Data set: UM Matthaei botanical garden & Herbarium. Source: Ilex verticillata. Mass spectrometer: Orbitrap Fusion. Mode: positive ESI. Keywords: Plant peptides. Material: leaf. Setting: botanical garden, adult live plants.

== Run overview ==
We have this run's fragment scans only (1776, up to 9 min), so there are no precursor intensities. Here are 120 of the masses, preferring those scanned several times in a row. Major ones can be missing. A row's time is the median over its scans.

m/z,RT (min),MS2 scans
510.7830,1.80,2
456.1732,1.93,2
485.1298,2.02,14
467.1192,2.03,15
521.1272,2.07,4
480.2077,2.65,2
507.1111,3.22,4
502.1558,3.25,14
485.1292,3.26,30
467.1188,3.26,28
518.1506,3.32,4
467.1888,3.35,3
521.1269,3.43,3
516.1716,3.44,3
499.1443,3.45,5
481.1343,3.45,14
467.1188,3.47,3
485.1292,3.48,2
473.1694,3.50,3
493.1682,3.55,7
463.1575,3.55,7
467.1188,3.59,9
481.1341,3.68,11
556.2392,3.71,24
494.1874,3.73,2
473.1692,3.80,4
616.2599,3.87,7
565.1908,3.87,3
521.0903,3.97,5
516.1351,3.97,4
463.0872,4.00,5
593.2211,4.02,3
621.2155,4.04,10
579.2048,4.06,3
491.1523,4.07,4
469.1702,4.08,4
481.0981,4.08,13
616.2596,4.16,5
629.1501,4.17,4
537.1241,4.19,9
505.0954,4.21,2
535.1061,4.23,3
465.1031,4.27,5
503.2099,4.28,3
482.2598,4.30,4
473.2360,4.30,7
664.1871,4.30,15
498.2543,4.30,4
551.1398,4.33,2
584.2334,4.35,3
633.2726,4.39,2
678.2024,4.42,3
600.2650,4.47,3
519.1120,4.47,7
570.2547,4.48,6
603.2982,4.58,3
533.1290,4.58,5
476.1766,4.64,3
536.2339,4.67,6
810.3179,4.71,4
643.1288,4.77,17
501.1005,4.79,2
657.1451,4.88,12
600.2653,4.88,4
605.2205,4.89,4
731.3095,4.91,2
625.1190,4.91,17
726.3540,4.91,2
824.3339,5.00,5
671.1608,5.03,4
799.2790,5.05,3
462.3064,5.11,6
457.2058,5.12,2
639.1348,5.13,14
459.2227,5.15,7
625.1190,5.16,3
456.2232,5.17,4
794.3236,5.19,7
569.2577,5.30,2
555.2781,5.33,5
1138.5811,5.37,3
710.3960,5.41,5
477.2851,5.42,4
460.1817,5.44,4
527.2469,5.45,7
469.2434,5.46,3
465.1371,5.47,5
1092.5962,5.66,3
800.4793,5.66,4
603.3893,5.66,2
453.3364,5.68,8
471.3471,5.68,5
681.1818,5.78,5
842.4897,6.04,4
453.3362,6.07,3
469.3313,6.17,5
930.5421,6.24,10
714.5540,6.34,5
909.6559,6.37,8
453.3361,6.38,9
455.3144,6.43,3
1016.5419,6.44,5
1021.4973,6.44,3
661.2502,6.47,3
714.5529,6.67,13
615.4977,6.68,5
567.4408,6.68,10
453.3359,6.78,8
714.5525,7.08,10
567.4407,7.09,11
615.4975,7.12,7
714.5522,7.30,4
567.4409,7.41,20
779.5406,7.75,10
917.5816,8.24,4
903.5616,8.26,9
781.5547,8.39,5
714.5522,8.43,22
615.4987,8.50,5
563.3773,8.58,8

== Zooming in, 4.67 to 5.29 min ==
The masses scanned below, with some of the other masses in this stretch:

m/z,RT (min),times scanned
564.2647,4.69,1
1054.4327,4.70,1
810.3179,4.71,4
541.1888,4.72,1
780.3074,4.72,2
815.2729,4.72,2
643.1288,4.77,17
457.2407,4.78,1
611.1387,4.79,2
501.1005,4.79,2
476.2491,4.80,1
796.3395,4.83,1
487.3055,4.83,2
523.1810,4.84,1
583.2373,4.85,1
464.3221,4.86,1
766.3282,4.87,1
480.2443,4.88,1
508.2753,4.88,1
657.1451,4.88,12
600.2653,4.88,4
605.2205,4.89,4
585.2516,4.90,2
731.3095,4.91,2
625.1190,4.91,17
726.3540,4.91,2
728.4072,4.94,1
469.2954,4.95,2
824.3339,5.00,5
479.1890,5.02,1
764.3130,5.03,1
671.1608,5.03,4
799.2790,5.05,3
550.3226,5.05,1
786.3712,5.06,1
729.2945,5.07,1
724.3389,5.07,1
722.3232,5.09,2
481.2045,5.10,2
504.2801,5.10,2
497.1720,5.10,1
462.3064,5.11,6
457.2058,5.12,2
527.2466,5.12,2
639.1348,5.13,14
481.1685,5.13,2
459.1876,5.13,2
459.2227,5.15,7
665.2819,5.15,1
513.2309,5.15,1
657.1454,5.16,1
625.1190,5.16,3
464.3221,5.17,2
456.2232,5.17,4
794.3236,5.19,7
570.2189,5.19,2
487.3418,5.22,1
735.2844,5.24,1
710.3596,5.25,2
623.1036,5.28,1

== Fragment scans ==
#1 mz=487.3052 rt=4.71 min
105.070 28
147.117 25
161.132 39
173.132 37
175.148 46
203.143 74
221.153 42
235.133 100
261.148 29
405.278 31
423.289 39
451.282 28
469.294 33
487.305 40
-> The ion is C29H43O6+.
Peak assignments: 487.305 precursor; 469.294 C29H41O5+; 423.289 C28H39O3+; 405.278 C28H37O2+; 261.148 C16H21O3+; 235.133 C14H19O3+; 221.153 C14H21O2+; 203.143 C14H19O+; 175.148 C13H19+; 173.132 C13H17+; 161.132 C12H17+; 147.117 C11H15+; 105.070 C8H9+

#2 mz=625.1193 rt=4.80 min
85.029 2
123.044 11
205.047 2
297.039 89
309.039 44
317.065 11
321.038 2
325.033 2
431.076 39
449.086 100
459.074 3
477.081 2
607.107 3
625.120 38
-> C30H25O15+; most likely C30H24O15 as [M+H]+. No structure assigned. Class: Flavonoids.
Peak assignments: 625.120 precursor; 449.086 C24H17O9+; 431.076 C24H15O8+; 317.065 C16H13O7+; 309.039 C17H9O6+; 297.039 C16H9O6+; 123.044 C7H7O2+

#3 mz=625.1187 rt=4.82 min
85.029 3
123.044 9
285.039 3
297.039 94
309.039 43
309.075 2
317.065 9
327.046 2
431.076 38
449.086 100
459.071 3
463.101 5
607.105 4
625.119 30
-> C30H25O15+; most likely C30H24O15 as [M+H]+. No structure assigned. Class: Flavonoids.
Peak assignments: 625.119 precursor; 463.101 C25H19O9+; 449.086 C24H17O9+; 431.076 C24H15O8+; 317.065 C16H13O7+; 309.039 C17H9O6+; 297.039 C16H9O6+; 123.044 C7H7O2+

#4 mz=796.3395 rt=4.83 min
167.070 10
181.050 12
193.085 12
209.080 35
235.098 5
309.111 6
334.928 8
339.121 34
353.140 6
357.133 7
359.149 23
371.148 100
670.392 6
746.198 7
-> C38H54NO17+; most likely C38H50O17 as [M+NH4]+. No structure assigned. This scan alone may not settle the call.
Peak assignments: 371.148 C21H23O6+; 359.149 C20H23O6+; 357.133 C20H21O6+; 353.140 C21H21O5+; 309.111 C19H17O4+; 235.098 C13H15O4+; 209.080 C11H13O4+; 193.085 C11H13O3+; 181.050 C9H9O4+; 167.070 C9H11O3+

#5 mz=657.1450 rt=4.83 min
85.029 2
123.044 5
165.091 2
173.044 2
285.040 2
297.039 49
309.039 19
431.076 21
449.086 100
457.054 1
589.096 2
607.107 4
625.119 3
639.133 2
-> Ion formula probably C31H29O16+.
Peak assignments: 449.086 C24H17O9+; 431.076 C24H15O8+; 309.039 C17H9O6+; 297.039 C16H9O6+; 123.044 C7H7O2+

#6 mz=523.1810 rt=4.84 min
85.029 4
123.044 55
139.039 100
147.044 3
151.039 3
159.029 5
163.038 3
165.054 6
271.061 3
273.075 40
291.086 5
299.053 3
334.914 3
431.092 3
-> C25H31O12+; most likely C25H30O12 as [M+H]+. No structure assigned. Class: Flavonoids.
Peak assignments: 291.086 C15H15O6+; 273.075 C15H13O5+; 165.054 C9H9O3+; 159.029 C6H7O5+; 139.039 C7H7O3+; 123.044 C7H7O2+; 85.029 C4H5O2+

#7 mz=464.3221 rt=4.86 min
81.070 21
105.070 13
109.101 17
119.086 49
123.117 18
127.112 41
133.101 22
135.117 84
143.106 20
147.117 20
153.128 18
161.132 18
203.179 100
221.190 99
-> C23H46NO8+; most likely C23H42O8 as [M+NH4]+. No structure assigned.
Peak assignments: 221.190 C15H25O+; 203.179 C15H23+; 161.132 C12H17+; 153.128 C10H17O+; 147.117 C11H15+; 143.106 C8H15O2+; 135.117 C10H15+; 133.101 C10H13+; 127.112 C8H15O+; 123.117 C9H15+; 119.086 C9H11+; 109.101 C8H13+; 105.070 C8H9+; 81.070 C6H9+

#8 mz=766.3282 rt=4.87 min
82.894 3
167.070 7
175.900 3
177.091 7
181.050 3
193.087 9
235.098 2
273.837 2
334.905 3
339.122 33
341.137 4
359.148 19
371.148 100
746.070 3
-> C37H52NO16+; most likely C37H48O16 as [M+NH4]+. No structure assigned. Class: 2-arylbenzofuran flavonoids.
Peak assignments: 371.148 C21H23O6+; 359.148 C20H23O6+; 339.122 C20H19O5+; 193.087 C11H13O3+; 177.091 C11H13O2+; 167.070 C9H11O3+

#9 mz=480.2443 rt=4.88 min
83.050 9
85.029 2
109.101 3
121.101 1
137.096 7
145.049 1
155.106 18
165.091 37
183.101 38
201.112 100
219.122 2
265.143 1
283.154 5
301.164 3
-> Ion formula probably C21H38NO11+.
Peak assignments: 283.154 C15H23O5+; 201.112 C10H17O4+; 183.101 C10H15O3+; 165.091 C10H13O2+; 155.106 C9H15O2+; 137.096 C9H13O+; 83.050 C5H7O+

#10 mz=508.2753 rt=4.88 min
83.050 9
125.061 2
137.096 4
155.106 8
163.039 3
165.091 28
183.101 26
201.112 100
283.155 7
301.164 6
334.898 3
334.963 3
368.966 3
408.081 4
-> Ion formula probably C23H42NO11+. This ion alone may not settle the call.
Peak assignments: 301.164 C15H25O6+; 283.155 C15H23O5+; 201.112 C10H17O4+; 183.101 C10H15O3+; 165.091 C10H13O2+; 155.106 C9H15O2+; 137.096 C9H13O+; 83.050 C5H7O+

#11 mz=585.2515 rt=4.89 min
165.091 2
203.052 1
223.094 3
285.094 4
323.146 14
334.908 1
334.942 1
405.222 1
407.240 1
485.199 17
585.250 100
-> C26H42NaO13+; most likely C26H42O13 as [M+Na]+. No structure assigned.
Peak assignments: 585.250 precursor; 485.199 C21H34NaO11+; 407.240 C21H36NaO6+; 323.146 C15H24NaO6+; 285.094 C11H18NaO7+; 223.094 C10H16NaO4+; 203.052 C6H12NaO6+; 165.091 C10H13O2+

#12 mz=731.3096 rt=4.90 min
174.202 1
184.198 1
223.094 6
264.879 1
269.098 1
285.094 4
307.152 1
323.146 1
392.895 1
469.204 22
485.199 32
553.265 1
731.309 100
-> Ranked ion formulas (unconfirmed): C32H52NaO17+ 0.47; C29H51N2O19+ 0.14. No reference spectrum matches.

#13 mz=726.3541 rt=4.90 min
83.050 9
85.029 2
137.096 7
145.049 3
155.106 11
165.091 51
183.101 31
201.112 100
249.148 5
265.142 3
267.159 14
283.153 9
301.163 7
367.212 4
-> Ranked ion formulas (unconfirmed): C32H56NO17+ 0.76. The first would be C32H52O17 as [M+NH4]+. Assuming C32H56NO17+: assigned product ions: 301.163 C15H25O6+, 283.153 C15H23O5+, 267.159 C15H23O4+, 249.148 C15H21O3+, 201.112 C10H17O4+, 183.101 C10H15O3+, 165.091 C10H13O2+, 155.106 C9H15O2+, 137.096 C9H13O+, 83.050 C5H7O+. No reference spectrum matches.

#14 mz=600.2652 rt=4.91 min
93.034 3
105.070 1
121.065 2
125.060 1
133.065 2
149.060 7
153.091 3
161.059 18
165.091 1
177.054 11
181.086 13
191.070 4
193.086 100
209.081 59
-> C28H42NO13+; most likely C28H38O13 as [M+NH4]+. No structure assigned.
Peak assignments: 209.081 C11H13O4+; 193.086 C11H13O3+; 191.070 C11H11O3+; 181.086 C10H13O3+; 177.054 C10H9O3+; 161.059 C10H9O2+; 149.060 C9H9O2+

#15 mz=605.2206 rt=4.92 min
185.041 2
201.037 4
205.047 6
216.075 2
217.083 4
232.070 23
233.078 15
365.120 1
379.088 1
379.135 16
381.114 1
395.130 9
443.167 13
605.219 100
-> Appears at about the same time as scan 14, and the two masses fit one molecule, C28H38O13, as [M+NH4]+ there and [M+Na]+ here. Tentatively COc1cc(C=CCO)cc(OC)c1OC(C)C(O)c1cc(OC)c(OC2OC(CO)C(O)C(O)C2O)c(OC)c1 or a related isomer (C28H38O13, [M+Na]+).
Peak assignments: 605.219 precursor; 443.167 C22H28NaO8+; 395.130 C17H24NaO9+; 379.135 C17H24NaO8+; 379.088 C14H19O12+; 365.120 C16H22NaO8+; 233.078 C11H14NaO4+; 232.070 C11H13NaO4+•; 217.083 C11H14NaO3+; 216.075 C11H13NaO3+•; 205.047 C9H10NaO4+; 201.037 C6H10NaO6+; 185.041 C6H10NaO5+
Candidates for C28H38O13 [M+Na]+, with the chance of each: COc1cc(C=CCO)cc(OC)c1OC(C)C(O)c1cc(OC)c(OC2OC(CO)C(O)C(O)C2O)c(OC)c1 0.21; none of these 0.79

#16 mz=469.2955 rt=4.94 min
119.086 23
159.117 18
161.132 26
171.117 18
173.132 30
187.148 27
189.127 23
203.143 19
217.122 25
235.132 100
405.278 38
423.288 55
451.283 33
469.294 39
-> The ion is C29H41O5+.
Peak assignments: 469.294 precursor; 451.283 C29H39O4+; 405.278 C28H37O2+; 235.132 C14H19O3+; 217.122 C14H17O2+; 203.143 C14H19O+; 189.127 C13H17O+; 187.148 C14H19+; 173.132 C13H17+; 171.117 C13H15+; 161.132 C12H17+; 159.117 C12H15+; 119.086 C9H11+

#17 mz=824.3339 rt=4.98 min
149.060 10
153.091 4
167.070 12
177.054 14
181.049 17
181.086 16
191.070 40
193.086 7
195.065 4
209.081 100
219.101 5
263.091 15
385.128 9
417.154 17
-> C39H54NO18+; most likely C39H50O18 as [M+NH4]+. No structure assigned. Class: Lignan glycosides.
Peak assignments: 417.154 C22H25O8+; 385.128 C21H21O7+; 263.091 C14H15O5+; 219.101 C13H15O3+; 209.081 C11H13O4+; 193.086 C11H13O3+; 191.070 C11H11O3+; 181.086 C10H13O3+; 181.049 C9H9O4+; 177.054 C10H9O3+; 167.070 C9H11O3+; 149.060 C9H9O2+
Candidates for C39H50O18 [M+NH4]+, with the chance of each: COc1cc(C2OCC3C(c4cc(OC)c(OC(CO)C(O)c5cc(OC)c(OC6OC(CO)C(O)C(O)C6O)c(OC)c5)c(OC)c4)OCC23)cc(OC)c1O 0.09; COc1cc(C(O)C(CO)Oc2c(OC)cc(C3OCC4C(c5cc(OC)c(OC6OC(CO)C(O)C(O)C6O)c(OC)c5)OCC34)cc2OC)cc(OC)c1O 0.07; none of these 0.84

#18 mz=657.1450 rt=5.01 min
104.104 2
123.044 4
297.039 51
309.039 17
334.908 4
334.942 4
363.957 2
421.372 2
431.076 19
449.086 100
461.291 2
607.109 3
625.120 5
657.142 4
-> Ion formula probably C31H29O16+.
Peak assignments: 657.142 precursor; 625.120 C30H25O15+; 449.086 C24H17O9+; 431.076 C24H15O8+; 309.039 C17H9O6+; 297.039 C16H9O6+; 123.044 C7H7O2+

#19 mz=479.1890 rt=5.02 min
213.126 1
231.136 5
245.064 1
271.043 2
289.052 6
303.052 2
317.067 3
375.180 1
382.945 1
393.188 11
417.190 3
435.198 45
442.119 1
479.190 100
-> C22H32NaO10+; most likely C22H32O10 as [M+Na]+. No structure assigned.
Peak assignments: 479.190 precursor; 435.198 C21H32NaO8+; 417.190 C21H30NaO7+; 393.188 C19H30NaO7+; 289.052 C9H14NaO9+; 271.043 C9H12NaO8+; 231.136 C13H20NaO2+
Candidates for C22H32O10 [M+Na]+, with the chance of each: CC1=CC(=O)CC(C)(C)C1C=CC(C)OC1OC(COC(=O)CC(=O)O)C(O)C(O)C1O (in silico) 0.16; none of these 0.84

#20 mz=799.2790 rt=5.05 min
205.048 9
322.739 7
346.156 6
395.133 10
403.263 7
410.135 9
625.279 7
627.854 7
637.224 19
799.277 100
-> C38H48NaO17+; most likely C38H48O17 as [M+Na]+. No structure assigned. This scan alone may not settle the call.
Peak assignments: 799.277 precursor; 637.224 C32H38NaO12+; 625.279 C36H42NaO8+; 205.048 C9H10NaO4+

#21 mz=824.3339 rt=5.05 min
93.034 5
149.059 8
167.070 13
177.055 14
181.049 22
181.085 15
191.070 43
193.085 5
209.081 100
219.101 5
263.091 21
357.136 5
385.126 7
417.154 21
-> C39H54NO18+; most likely C39H50O18 as [M+NH4]+. No structure assigned. Class: Lignan glycosides.
Peak assignments: 417.154 C22H25O8+; 263.091 C14H15O5+; 219.101 C13H15O3+; 209.081 C11H13O4+; 191.070 C11H11O3+; 181.085 C10H13O3+; 181.049 C9H9O4+; 177.055 C10H9O3+; 167.070 C9H11O3+; 149.059 C9H9O2+; 93.034 C6H5O+
Candidates for C39H50O18 [M+NH4]+, with the chance of each: COc1cc(C2OCC3C(c4cc(OC)c(OC(CO)C(O)c5cc(OC)c(OC6OC(CO)C(O)C(O)C6O)c(OC)c5)c(OC)c4)OCC23)cc(OC)c1O 0.09; COc1cc(C(O)C(CO)Oc2c(OC)cc(C3OCC4C(c5cc(OC)c(OC6OC(CO)C(O)C(O)C6O)c(OC)c5)OCC34)cc2OC)cc(OC)c1O 0.07; none of these 0.84

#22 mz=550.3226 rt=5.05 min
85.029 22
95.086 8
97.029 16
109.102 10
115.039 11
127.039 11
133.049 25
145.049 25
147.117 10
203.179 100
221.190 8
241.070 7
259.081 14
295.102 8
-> Level 3: related to the [M+NH4]+ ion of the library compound, CC(O)C=CC1C(C)CC(OC2OC(COC3OCC(O)(CO)C3O)C(O)C(O)C2O)CC1(C)C, with +C2H2 (+26.0157 Da). That gives C26H44O11 ([M+NH4]+). The link is tentative.
Peak assignments: 295.102 C11H19O9+; 259.081 C11H15O7+; 241.070 C11H13O6+; 221.190 C15H25O+; 203.179 C15H23+; 147.117 C11H15+; 145.049 C6H9O4+; 133.049 C5H9O4+; 127.039 C6H7O3+; 115.039 C5H7O3+; 109.102 C8H13+; 97.029 C5H5O2+; 95.086 C7H11+; 85.029 C4H5O2+

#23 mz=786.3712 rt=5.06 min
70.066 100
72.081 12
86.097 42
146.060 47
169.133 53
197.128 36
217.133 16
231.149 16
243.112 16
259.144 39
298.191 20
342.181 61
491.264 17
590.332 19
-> Low-mass fragments fit 86.097 C5H12N+, 72.081 C4H10N+, 70.066 C4H8N+. Formula: undetermined. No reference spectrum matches.

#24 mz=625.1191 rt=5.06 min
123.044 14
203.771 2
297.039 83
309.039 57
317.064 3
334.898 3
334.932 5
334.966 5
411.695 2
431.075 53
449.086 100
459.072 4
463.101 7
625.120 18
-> C30H25O15+; most likely C30H24O15 as [M+H]+. No structure assigned. Class: Flavonoids.
Peak assignments: 625.120 precursor; 463.101 C25H19O9+; 449.086 C24H17O9+; 431.075 C24H15O8+; 309.039 C17H9O6+; 297.039 C16H9O6+; 123.044 C7H7O2+

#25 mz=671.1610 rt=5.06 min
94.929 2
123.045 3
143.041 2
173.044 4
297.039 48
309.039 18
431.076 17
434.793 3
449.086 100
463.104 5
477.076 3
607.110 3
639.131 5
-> Ion formula probably C30H32NaO16+. This scan alone may not settle the call.
Peak assignments: 639.131 C29H28NaO15+; 431.076 C22H16NaO8+; 297.039 C16H9O6+

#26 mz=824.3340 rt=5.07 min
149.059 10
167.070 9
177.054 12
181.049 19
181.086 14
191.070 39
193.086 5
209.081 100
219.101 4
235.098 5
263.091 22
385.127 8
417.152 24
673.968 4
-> The ion is C39H54NO18+. Class: Lignan glycosides.
Peak assignments: 417.152 C32H19N+•; 385.127 C21H21O7+; 263.091 C14H15O5+; 235.098 C13H15O4+; 219.101 C13H15O3+; 209.081 C11H13O4+; 193.086 C11H13O3+; 191.070 C11H11O3+; 181.086 C10H13O3+; 181.049 C9H9O4+; 177.054 C10H9O3+; 167.070 C9H11O3+; 149.059 C9H9O2+

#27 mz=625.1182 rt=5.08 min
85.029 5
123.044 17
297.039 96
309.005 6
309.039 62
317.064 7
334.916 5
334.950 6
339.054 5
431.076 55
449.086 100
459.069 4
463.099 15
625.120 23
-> C30H25O15+; most likely C30H24O15 as [M+H]+. No structure assigned. Class: Flavonoids.
Peak assignments: 625.120 precursor; 459.069 C25H15O9+; 449.086 C24H17O9+; 431.076 C24H15O8+; 317.064 C16H13O7+; 309.039 C17H9O6+; 297.039 C16H9O6+; 123.044 C7H7O2+; 85.029 C4H5O2+

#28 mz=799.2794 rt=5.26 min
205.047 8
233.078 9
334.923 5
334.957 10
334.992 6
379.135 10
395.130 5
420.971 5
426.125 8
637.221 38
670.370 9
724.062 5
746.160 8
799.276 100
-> The ion is C38H48NaO17+. This scan alone may not settle the call.

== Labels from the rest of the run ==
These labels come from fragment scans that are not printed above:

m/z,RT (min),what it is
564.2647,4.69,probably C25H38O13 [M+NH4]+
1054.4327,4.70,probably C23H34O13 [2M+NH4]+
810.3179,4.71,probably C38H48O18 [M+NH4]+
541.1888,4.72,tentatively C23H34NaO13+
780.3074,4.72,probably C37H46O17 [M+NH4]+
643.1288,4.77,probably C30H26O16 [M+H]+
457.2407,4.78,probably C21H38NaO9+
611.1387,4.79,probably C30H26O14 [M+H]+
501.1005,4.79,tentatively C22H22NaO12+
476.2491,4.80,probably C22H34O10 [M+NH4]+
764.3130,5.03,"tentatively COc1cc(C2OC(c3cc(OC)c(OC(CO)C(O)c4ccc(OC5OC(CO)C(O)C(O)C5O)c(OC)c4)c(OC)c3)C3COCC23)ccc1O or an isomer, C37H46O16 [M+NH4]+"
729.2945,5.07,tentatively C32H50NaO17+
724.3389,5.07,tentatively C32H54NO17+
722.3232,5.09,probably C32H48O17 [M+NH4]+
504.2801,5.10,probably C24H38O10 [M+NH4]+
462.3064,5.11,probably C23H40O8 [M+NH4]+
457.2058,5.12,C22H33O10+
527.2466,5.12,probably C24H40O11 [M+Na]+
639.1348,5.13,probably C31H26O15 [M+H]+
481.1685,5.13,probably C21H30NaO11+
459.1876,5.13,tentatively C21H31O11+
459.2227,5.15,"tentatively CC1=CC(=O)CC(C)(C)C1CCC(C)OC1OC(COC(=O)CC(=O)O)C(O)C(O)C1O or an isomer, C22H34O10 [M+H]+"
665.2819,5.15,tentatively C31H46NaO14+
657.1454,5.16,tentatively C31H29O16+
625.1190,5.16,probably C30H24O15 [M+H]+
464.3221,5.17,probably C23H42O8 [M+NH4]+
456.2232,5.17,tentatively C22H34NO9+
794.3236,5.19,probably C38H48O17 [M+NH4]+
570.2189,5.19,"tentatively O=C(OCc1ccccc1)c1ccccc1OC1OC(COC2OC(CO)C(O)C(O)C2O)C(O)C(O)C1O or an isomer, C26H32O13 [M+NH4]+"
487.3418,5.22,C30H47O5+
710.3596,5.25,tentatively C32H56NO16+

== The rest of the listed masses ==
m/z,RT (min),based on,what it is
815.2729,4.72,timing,probably [M+Na]+ of the molecule that gives 810.3179 (C38H48O18)
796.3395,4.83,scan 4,probably C38H50O17 [M+NH4]+
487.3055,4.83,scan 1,C29H43O6+
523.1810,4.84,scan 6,probably C25H30O12 [M+H]+
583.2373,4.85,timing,probably [M+H]+ of the molecule that gives 605.2205 (C28H38O13)
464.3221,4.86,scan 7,probably C23H42O8 [M+NH4]+
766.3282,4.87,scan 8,probably C37H48O16 [M+NH4]+
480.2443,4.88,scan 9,tentatively C21H38NO11+
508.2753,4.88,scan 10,tentatively C23H42NO11+
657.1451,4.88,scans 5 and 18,tentatively C31H29O16+
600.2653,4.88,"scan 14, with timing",probably [M+NH4]+ of the molecule that gives 605.2205 (C28H38O13)
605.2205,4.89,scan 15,"tentatively COc1cc(C=CCO)cc(OC)c1OC(C)C(O)c1cc(OC)c(OC2OC(CO)C(O)C(O)C2O)c(OC)c1 or an isomer, C28H38O13 [M+Na]+"
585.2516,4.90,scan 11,probably C26H42O13 [M+Na]+
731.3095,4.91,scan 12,unassigned
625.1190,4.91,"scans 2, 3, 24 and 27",probably C30H24O15 [M+H]+
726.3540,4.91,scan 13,unassigned
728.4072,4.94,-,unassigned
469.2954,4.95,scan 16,C29H41O5+
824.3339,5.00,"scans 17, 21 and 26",probably C39H50O18 [M+NH4]+
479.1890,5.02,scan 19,probably C22H32O10 [M+Na]+
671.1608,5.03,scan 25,tentatively C30H32NaO16+
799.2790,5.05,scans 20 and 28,probably C38H48O17 [M+Na]+
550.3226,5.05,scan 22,probably C26H44O11 [M+NH4]+
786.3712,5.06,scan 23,unassigned
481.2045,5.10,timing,probably [M+Na]+ of the molecule that gives 459.2227 (C22H34O10)
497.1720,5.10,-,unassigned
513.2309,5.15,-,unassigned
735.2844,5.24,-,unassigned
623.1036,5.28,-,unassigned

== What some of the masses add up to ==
- At 4.71 min, 2 masses probably come from one molecule, C38H48O18: 810.3179 [M+NH4]+ and 815.2729 [M+Na]+.
- At 4.89 min, 3 masses probably come from one molecule, tentatively COc1cc(C=CCO)cc(OC)c1OC(C)C(O)c1cc(OC)c(OC2OC(CO)C(O)C(O)C2O)c(OC)c1 or an isomer (C28H38O13): 605.2205 [M+Na]+, 583.2373 [M+H]+ and 600.2653 [M+NH4]+.
- At 5.15 min, 2 masses probably come from one molecule, tentatively CC1=CC(=O)CC(C)(C)C1CCC(C)OC1OC(COC(=O)CC(=O)O)C(O)C(O)C1O or an isomer (C22H34O10): 459.2227 [M+H]+ and 481.2045 [M+Na]+.